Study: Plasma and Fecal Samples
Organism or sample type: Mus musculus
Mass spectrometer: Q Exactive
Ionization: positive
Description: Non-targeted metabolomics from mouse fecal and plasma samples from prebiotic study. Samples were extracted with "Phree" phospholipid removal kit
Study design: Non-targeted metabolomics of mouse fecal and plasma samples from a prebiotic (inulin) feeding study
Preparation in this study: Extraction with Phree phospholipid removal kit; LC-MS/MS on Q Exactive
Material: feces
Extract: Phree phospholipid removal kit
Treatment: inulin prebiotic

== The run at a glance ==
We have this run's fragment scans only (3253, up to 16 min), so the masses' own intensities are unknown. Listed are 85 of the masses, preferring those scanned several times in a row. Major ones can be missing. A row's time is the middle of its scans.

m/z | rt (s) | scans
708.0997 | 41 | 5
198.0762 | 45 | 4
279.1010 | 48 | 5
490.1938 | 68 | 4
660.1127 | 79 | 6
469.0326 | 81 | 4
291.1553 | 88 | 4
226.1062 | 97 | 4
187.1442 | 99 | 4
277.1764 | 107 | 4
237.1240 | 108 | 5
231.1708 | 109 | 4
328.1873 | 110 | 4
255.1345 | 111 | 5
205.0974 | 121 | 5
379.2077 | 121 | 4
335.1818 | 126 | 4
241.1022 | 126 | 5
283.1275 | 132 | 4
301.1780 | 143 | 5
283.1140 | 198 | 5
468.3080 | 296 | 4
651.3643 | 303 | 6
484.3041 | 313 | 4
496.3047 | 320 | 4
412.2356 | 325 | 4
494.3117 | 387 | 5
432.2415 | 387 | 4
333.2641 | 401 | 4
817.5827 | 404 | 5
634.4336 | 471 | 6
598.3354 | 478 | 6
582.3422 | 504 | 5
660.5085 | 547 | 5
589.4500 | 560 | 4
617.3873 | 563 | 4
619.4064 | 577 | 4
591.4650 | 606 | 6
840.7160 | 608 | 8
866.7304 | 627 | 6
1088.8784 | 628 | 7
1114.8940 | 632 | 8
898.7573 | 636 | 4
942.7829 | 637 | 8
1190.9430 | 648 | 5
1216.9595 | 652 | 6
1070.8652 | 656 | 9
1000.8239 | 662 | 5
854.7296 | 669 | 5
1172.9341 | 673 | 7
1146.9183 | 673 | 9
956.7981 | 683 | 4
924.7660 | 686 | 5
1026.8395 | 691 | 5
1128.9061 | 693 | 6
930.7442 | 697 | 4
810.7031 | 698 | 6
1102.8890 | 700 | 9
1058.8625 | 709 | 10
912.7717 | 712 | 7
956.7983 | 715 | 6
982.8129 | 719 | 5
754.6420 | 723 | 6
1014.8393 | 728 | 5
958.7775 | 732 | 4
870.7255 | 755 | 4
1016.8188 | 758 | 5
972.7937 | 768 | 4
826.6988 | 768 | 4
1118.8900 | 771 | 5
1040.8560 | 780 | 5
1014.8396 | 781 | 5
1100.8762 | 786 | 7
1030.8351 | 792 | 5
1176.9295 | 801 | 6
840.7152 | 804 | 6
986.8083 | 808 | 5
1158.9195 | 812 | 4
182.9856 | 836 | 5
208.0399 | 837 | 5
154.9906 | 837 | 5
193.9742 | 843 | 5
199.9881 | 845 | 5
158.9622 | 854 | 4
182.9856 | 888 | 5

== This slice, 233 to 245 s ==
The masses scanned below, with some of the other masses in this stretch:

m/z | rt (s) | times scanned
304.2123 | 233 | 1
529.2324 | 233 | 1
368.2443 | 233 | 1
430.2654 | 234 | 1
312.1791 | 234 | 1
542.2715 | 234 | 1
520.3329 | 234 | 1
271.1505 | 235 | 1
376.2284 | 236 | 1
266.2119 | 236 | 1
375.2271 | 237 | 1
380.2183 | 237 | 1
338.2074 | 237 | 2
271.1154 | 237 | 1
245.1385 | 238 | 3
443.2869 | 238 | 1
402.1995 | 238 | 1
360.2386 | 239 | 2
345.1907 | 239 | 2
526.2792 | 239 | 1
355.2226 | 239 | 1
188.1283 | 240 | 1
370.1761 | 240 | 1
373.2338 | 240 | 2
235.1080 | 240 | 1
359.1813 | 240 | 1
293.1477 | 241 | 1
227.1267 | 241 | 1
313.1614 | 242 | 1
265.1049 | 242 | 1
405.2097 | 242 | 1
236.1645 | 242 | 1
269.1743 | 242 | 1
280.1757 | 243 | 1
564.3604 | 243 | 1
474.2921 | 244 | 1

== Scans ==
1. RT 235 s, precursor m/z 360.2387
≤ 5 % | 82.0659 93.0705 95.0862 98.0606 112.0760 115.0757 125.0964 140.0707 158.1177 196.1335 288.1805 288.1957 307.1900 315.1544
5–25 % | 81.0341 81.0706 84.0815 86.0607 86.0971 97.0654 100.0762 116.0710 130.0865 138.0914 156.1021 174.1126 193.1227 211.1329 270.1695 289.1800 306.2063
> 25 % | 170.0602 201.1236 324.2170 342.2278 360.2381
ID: Ion formula probably C18H34NO6+.
Peak formulas, by exact mass: 81.0341: C5H5O+ | 81.0706: C6H9+ | 82.0659: C5H8N+ | 84.0815: C5H10N+ | 86.0607: C4H8NO+ | 86.0971: C5H12N+ | 93.0705: C7H9+ | 95.0862: C7H11+ | 97.0654: C6H9O+ | 98.0606: C5H8NO+ | 100.0762: C5H10NO+ | 112.0760: C6H10NO+ | 115.0757: C6H11O2+ | 116.0710: C5H10NO2+ | 125.0964: C8H13O+ | 130.0865: C6H12NO2+ | 138.0914: C8H12NO+ | 140.0707: C7H10NO2+ | 156.1021: C8H14NO2+ | 158.1177: C8H16NO2+ | 170.0602: C11H8NO+ | 174.1126: C8H16NO3+ | 193.1227: C12H17O2+ | 196.1335: C11H18NO2+ | 211.1329: C12H19O3+ | 270.1695: C14H24NO4+ loss of C4H10O2 | 288.1805: C14H26NO5+ loss of C4H8O | 288.1957: C18H26NO2+ | 289.1800: C18H25O3+ | 306.2063: C18H28NO3+ loss of 3 H2O | 307.1900: C18H27O4+ loss of 2 H2O + NH3 | 324.2170: C18H30NO4+ loss of 2 H2O | 342.2278: C18H32NO5+ loss of H2O | 360.2381: precursor

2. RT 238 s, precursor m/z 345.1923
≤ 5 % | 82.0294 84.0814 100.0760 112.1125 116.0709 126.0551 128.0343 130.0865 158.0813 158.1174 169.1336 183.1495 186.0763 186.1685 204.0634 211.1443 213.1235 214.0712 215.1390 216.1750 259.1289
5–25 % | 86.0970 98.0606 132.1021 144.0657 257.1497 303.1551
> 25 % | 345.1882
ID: Low-mass fragments fit 144.0657 C6H10NO3+, 132.1021 C6H14NO2+, 128.0343 C5H6NO3+, 126.0551 C6H8NO2+, 116.0709 C5H10NO2+, 98.0606 C5H8NO+, 86.0970 C5H12N+, 84.0814 C5H10N+. Possible markers: 86.0970 (leucine or isoleucine immonium). No confident formula. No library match.

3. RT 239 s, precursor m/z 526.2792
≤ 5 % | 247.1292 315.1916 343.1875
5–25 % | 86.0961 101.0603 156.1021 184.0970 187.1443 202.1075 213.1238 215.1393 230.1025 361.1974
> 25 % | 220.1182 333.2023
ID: Low-mass fragments fit 101.0603 C5H9O2+, 86.0961 C5H12N+. No confident formula. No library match.

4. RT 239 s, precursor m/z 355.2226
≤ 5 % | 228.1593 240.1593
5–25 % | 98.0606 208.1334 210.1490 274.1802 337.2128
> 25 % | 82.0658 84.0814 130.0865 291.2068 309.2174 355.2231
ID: Composition C18H31N2O5+; not identified further. Another ion of the same compound would help confirm this.
Peak formulas, by exact mass: 82.0658: C5H8N+ | 84.0814: C5H10N+ | 98.0606: C5H8NO+ | 130.0865: C6H12NO2+ | 208.1334: C12H18NO2+ | 210.1490: C12H20NO2+ | 228.1593: C12H22NO3+ | 240.1593: C13H22NO3+ | 274.1802: C17H24NO2+ | 291.2068: C17H27N2O2+ loss of CH2O2 + H2O | 309.2174: C17H29N2O3+ loss of CH2O2 | 337.2128: C18H29N2O4+ loss of H2O | 355.2231: precursor

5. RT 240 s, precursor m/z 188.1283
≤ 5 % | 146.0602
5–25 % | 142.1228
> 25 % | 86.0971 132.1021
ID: Ion C9H18NO3+, likely [M+H]+ of C9H17NO3; structure open. Class: Carboxylic acids and derivatives.
Possible structures for C9H17NO3 [M+H]+ (probability): 4-methyl-2-(propanoylamino)pentanoic acid, CCC(=O)NC(CC(C)C)C(=O)O (0.22) | other (0.78)
Peak formulas, by exact mass: 86.0971: C5H12N+ | 132.1021: C6H14NO2+ loss of C3H4O | 142.1228: C8H16NO+ loss of CH2O2

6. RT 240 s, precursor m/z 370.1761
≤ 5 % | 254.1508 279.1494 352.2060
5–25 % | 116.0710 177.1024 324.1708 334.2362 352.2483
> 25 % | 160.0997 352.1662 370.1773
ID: Ion C20H24N3O4+, likely [M+H]+ of C20H23N3O4; structure open.
Peak formulas, by exact mass: 116.0710: C5H10NO2+ | 160.0997: C10H12N2+• | 177.1024: C10H13N2O+ | 254.1508: C12H20N3O3+ | 279.1494: C18H19N2O+ loss of C2H5NO3 | 324.1708: C19H22N3O2+ loss of CH2O2 | 352.1662: C20H22N3O3+ loss of H2O | 370.1773: precursor

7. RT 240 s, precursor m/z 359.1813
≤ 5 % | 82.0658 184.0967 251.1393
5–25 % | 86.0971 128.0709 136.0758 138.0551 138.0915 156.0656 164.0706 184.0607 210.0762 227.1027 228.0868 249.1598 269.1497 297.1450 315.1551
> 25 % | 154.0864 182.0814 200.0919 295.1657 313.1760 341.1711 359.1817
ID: Ion C16H27N2O7+, likely [M+H]+ of C16H26N2O7; structure open.
Peak formulas, by exact mass: 82.0658: C5H8N+ | 86.0971: C5H12N+ | 128.0709: C6H10NO2+ | 136.0758: C8H10NO+ | 138.0551: C7H8NO2+ | 138.0915: C8H12NO+ | 154.0864: C8H12NO2+ | 156.0656: C7H10NO3+ | 164.0706: C9H10NO2+ | 182.0814: C9H12NO3+ | 184.0607: C8H10NO4+ | 184.0967: C9H14NO3+ | 200.0919: C9H14NO4+ | 210.0762: C10H12NO4+ | 227.1027: C10H15N2O4+ | 228.0868: C10H14NO5+ | 249.1598: C14H21N2O2+ | 251.1393: C13H19N2O3+ | 269.1497: C13H21N2O4+ loss of C3H6O3 | 295.1657: C15H23N2O4+ loss of CH2O2 + H2O | 297.1450: C14H21N2O5+ loss of C2H6O2 | 313.1760: C15H25N2O5+ loss of CH2O2 | 315.1551: C14H23N2O6+ loss of C2H4O | 341.1711: C16H25N2O6+ loss of H2O | 359.1817: precursor

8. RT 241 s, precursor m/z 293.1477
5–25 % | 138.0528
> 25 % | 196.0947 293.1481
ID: Ion C13H22N2NaO4+, likely [M+Na]+ of C13H22N2O4; structure open.
Peak formulas, by exact mass: 138.0528: C5H9NNaO2+ | 196.0947: C8H15NNaO3+ loss of C5H7NO | 293.1481: precursor

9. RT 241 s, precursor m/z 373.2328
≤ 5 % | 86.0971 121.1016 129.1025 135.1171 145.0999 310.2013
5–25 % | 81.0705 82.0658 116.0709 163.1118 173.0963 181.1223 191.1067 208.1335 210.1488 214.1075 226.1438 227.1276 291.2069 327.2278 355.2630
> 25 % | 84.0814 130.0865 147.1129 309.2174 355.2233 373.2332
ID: Ion C18H33N2O6+, likely [M+H]+ of C18H32N2O6; structure open. Class: Carboxylic acids and derivatives.
Peak formulas, by exact mass: 81.0705: C6H9+ | 82.0658: C5H8N+ | 84.0814: C5H10N+ | 86.0971: C5H12N+ | 116.0709: C5H10NO2+ | 129.1025: C6H13N2O+ | 130.0865: C6H12NO2+ | 135.1171: C10H15+ | 147.1129: C6H15N2O2+ | 163.1118: C11H15O+ | 173.0963: C12H13O+ | 181.1223: C11H17O2+ | 191.1067: C12H15O2+ | 208.1335: C12H18NO2+ | 210.1488: C12H20NO2+ | 214.1075: C10H16NO4+ | 226.1438: C12H20NO3+ | 227.1276: C12H19O4+ | 291.2069: C17H27N2O2+ | 309.2174: C17H29N2O3+ loss of CH2O2 + H2O | 310.2013: C17H28NO4+ loss of CH5NO2 | 327.2278: C17H31N2O4+ loss of CH2O2 | 355.2233: C18H31N2O5+ loss of H2O | 373.2332: precursor

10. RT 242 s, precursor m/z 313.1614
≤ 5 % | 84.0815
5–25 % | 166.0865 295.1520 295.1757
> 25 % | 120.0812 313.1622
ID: Low-mass fragments fit 84.0815 C5H10N+. Tentative formulas, best first: C11H25N2O8+ 0.11. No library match.

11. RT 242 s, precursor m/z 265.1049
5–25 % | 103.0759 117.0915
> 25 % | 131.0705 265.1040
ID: Ion formula probably C12H18NaO5+. Another ion of the same compound would help confirm this.
Peak formulas, by exact mass: 103.0759: C5H11O2+ | 117.0915: C6H13O2+ | 131.0705: C6H11O3+ | 265.1040: precursor

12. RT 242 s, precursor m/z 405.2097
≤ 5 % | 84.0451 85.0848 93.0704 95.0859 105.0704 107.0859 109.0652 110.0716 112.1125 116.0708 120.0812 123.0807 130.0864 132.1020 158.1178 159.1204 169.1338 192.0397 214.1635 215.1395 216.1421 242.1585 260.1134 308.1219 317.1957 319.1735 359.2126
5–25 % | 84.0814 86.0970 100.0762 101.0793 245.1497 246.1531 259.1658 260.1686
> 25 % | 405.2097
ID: Low-mass fragments fit 130.0864 C6H12NO2+, 123.0807 C8H11O+, 120.0812 C8H10N+, 116.0708 C5H10NO2+, 112.1125 C7H14N+, 110.0716 C5H8N3+, 109.0652 C7H9O+, 107.0859 C8H11+, 105.0704 C8H9+, 100.0762 C5H10NO+, 95.0859 C7H11+, 93.0704 C7H9+, 86.0970 C5H12N+, 84.0814 C5H10N+, 84.0451 C4H6NO+. Possible markers: 86.0970 (leucine or isoleucine immonium), 84.0814 (lysine or pipecolate immonium). No confident formula. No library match.

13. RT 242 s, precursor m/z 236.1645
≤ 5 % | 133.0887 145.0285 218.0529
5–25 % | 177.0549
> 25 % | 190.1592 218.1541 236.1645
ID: Ion C14H22NO2+, likely [M+H]+ of C14H21NO2; structure open.
Peak formulas, by exact mass: 190.1592: C13H20N+ loss of CH2O2 | 218.1541: C14H20NO+ loss of H2O | 236.1645: precursor

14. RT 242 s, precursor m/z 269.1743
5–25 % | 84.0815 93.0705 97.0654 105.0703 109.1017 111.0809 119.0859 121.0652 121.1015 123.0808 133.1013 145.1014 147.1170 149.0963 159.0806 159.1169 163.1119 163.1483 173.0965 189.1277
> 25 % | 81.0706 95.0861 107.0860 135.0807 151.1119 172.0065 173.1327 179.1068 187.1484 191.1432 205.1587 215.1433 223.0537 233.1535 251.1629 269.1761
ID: Neutral losses: 2 H2O to 233.1535, 3 H2O to 215.1433, CH2O2 + H2O to 205.1587. Low-mass fragments fit 163.1483 C12H19+, 149.0963 C10H13O+, 147.1170 C11H15+, 135.0807 C9H11O+, 133.1013 C10H13+, 123.0808 C8H11O+, 121.0652 C8H9O+, 119.0859 C9H11+, 111.0809 C7H11O+, 109.1017 C8H13+, 107.0860 C8H11+, 105.0703 C8H9+, 97.0654 C6H9O+, 95.0861 C7H11+, 93.0705 C7H9+, 84.0815 C5H10N+, 81.0706 C6H9+. Possible markers: 84.0815 (lysine or pipecolate immonium). No confident formula. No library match.

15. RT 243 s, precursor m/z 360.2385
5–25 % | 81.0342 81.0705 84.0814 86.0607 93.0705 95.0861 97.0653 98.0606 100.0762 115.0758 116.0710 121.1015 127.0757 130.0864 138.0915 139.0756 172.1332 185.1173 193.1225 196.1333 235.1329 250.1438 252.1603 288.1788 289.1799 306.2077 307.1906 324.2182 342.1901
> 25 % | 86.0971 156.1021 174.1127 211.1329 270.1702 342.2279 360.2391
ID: Ion formula probably C18H34NO6+. A better scan would help confirm this.
Peak formulas, by exact mass: 81.0342: C5H5O+ | 81.0705: C6H9+ | 84.0814: C5H10N+ | 86.0607: C4H8NO+ | 86.0971: C5H12N+ | 93.0705: C7H9+ | 95.0861: C7H11+ | 97.0653: C6H9O+ | 98.0606: C5H8NO+ | 100.0762: C5H10NO+ | 115.0758: C6H11O2+ | 116.0710: C5H10NO2+ | 127.0757: C7H11O2+ | 130.0864: C6H12NO2+ | 138.0915: C8H12NO+ | 139.0756: C8H11O2+ | 156.1021: C8H14NO2+ | 172.1332: C9H18NO2+ | 174.1127: C8H16NO3+ | 185.1173: C10H17O3+ | 193.1225: C12H17O2+ | 196.1333: C11H18NO2+ | 211.1329: C12H19O3+ | 270.1702: C14H24NO4+ loss of C4H10O2 | 289.1799: C18H25O3+ | 306.2077: C18H28NO3+ loss of 3 H2O | 307.1906: C18H27O4+ loss of 2 H2O + NH3 | 324.2182: C18H30NO4+ loss of 2 H2O | 342.2279: C18H32NO5+ loss of H2O | 360.2391: precursor

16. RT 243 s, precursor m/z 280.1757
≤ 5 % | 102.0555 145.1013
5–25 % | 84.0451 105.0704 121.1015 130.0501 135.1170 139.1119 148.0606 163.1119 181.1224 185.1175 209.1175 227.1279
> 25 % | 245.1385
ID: Ion C12H26NO6+, likely [M+NH4]+ of C12H22O6; structure open.
Peak formulas, by exact mass: 105.0704: C8H9+ | 135.1170: C10H15+ | 139.1119: C9H15O+ | 145.1013: C11H13+ | 163.1119: C11H15O+ | 181.1224: C11H17O2+ | 185.1175: C10H17O3+ | 209.1175: C12H17O3+ | 227.1279: C12H19O4+ loss of 2 H2O + NH3 | 245.1385: C12H21O5+ loss of H2O + NH3

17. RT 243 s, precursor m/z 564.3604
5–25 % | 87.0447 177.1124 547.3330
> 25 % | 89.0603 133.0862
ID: Level 2: dodecaethylene glycol | C24H50O13 | [M+NH4]+ | OCCOCCOCCOCCOCCOCCOCCOCCOCCOCCOCCOCCO Regioisomers cannot be ruled out by MS2.
Peak formulas, by exact mass: 87.0447: C4H7O2+ | 89.0603: C4H9O2+ from *CCOCCO | 133.0862: C6H13O3+ from *CCOCCOCCO | 177.1124: C8H17O4+ from *CCOCCOCCOCCO | 547.3330: C24H51O13+ loss of NH3

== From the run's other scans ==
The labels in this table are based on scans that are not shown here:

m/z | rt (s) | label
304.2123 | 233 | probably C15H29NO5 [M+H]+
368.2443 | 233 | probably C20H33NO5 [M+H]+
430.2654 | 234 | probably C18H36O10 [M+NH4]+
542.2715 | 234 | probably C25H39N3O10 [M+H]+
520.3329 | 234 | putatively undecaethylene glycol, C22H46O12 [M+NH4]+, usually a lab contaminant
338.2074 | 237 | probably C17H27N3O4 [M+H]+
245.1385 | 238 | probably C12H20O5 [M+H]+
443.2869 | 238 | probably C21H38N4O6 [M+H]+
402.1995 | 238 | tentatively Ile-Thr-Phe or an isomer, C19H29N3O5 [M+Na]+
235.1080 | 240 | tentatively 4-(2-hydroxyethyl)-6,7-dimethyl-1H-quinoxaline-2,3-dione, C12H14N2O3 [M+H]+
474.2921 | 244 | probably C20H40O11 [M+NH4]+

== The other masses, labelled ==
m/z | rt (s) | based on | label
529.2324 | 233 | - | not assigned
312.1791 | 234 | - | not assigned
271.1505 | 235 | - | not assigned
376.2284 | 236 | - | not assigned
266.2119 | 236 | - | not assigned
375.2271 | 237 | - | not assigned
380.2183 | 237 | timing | probably [M+H]+ of the molecule that gives 402.1995 (tentatively Ile-Thr-Phe or an isomer)
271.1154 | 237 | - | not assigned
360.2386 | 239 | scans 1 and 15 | tentatively C18H34NO6+
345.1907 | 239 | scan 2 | not assigned
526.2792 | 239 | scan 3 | not assigned
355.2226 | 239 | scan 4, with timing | probably [M+H-H2O]+ of the molecule that gives 373.2338 (C18H32N2O6)
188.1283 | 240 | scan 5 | probably C9H17NO3 [M+H]+
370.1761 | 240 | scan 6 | probably C20H23N3O4 [M+H]+
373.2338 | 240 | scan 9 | probably C18H32N2O6 [M+H]+
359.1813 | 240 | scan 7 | probably C16H26N2O7 [M+H]+
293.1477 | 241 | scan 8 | probably C13H22N2O4 [M+Na]+
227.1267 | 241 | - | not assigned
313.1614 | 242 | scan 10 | not assigned
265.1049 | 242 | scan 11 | tentatively C12H18NaO5+
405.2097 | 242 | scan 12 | not assigned
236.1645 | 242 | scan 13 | probably C14H21NO2 [M+H]+
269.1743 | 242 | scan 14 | not assigned
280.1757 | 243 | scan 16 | probably C12H22O6 [M+NH4]+
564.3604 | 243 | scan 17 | putatively dodecaethylene glycol, C24H50O13 [M+NH4]+, usually a lab contaminant

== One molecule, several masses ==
- At 238 s, 2 masses probably come from one molecule, tentatively Ile-Thr-Phe or an isomer (C19H29N3O5): 402.1995 [M+Na]+ and 380.2183 [M+H]+.
- At 240 s, 2 masses probably come from one molecule, C18H32N2O6: 373.2338 [M+H]+ and 355.2226 [M+H-H2O]+.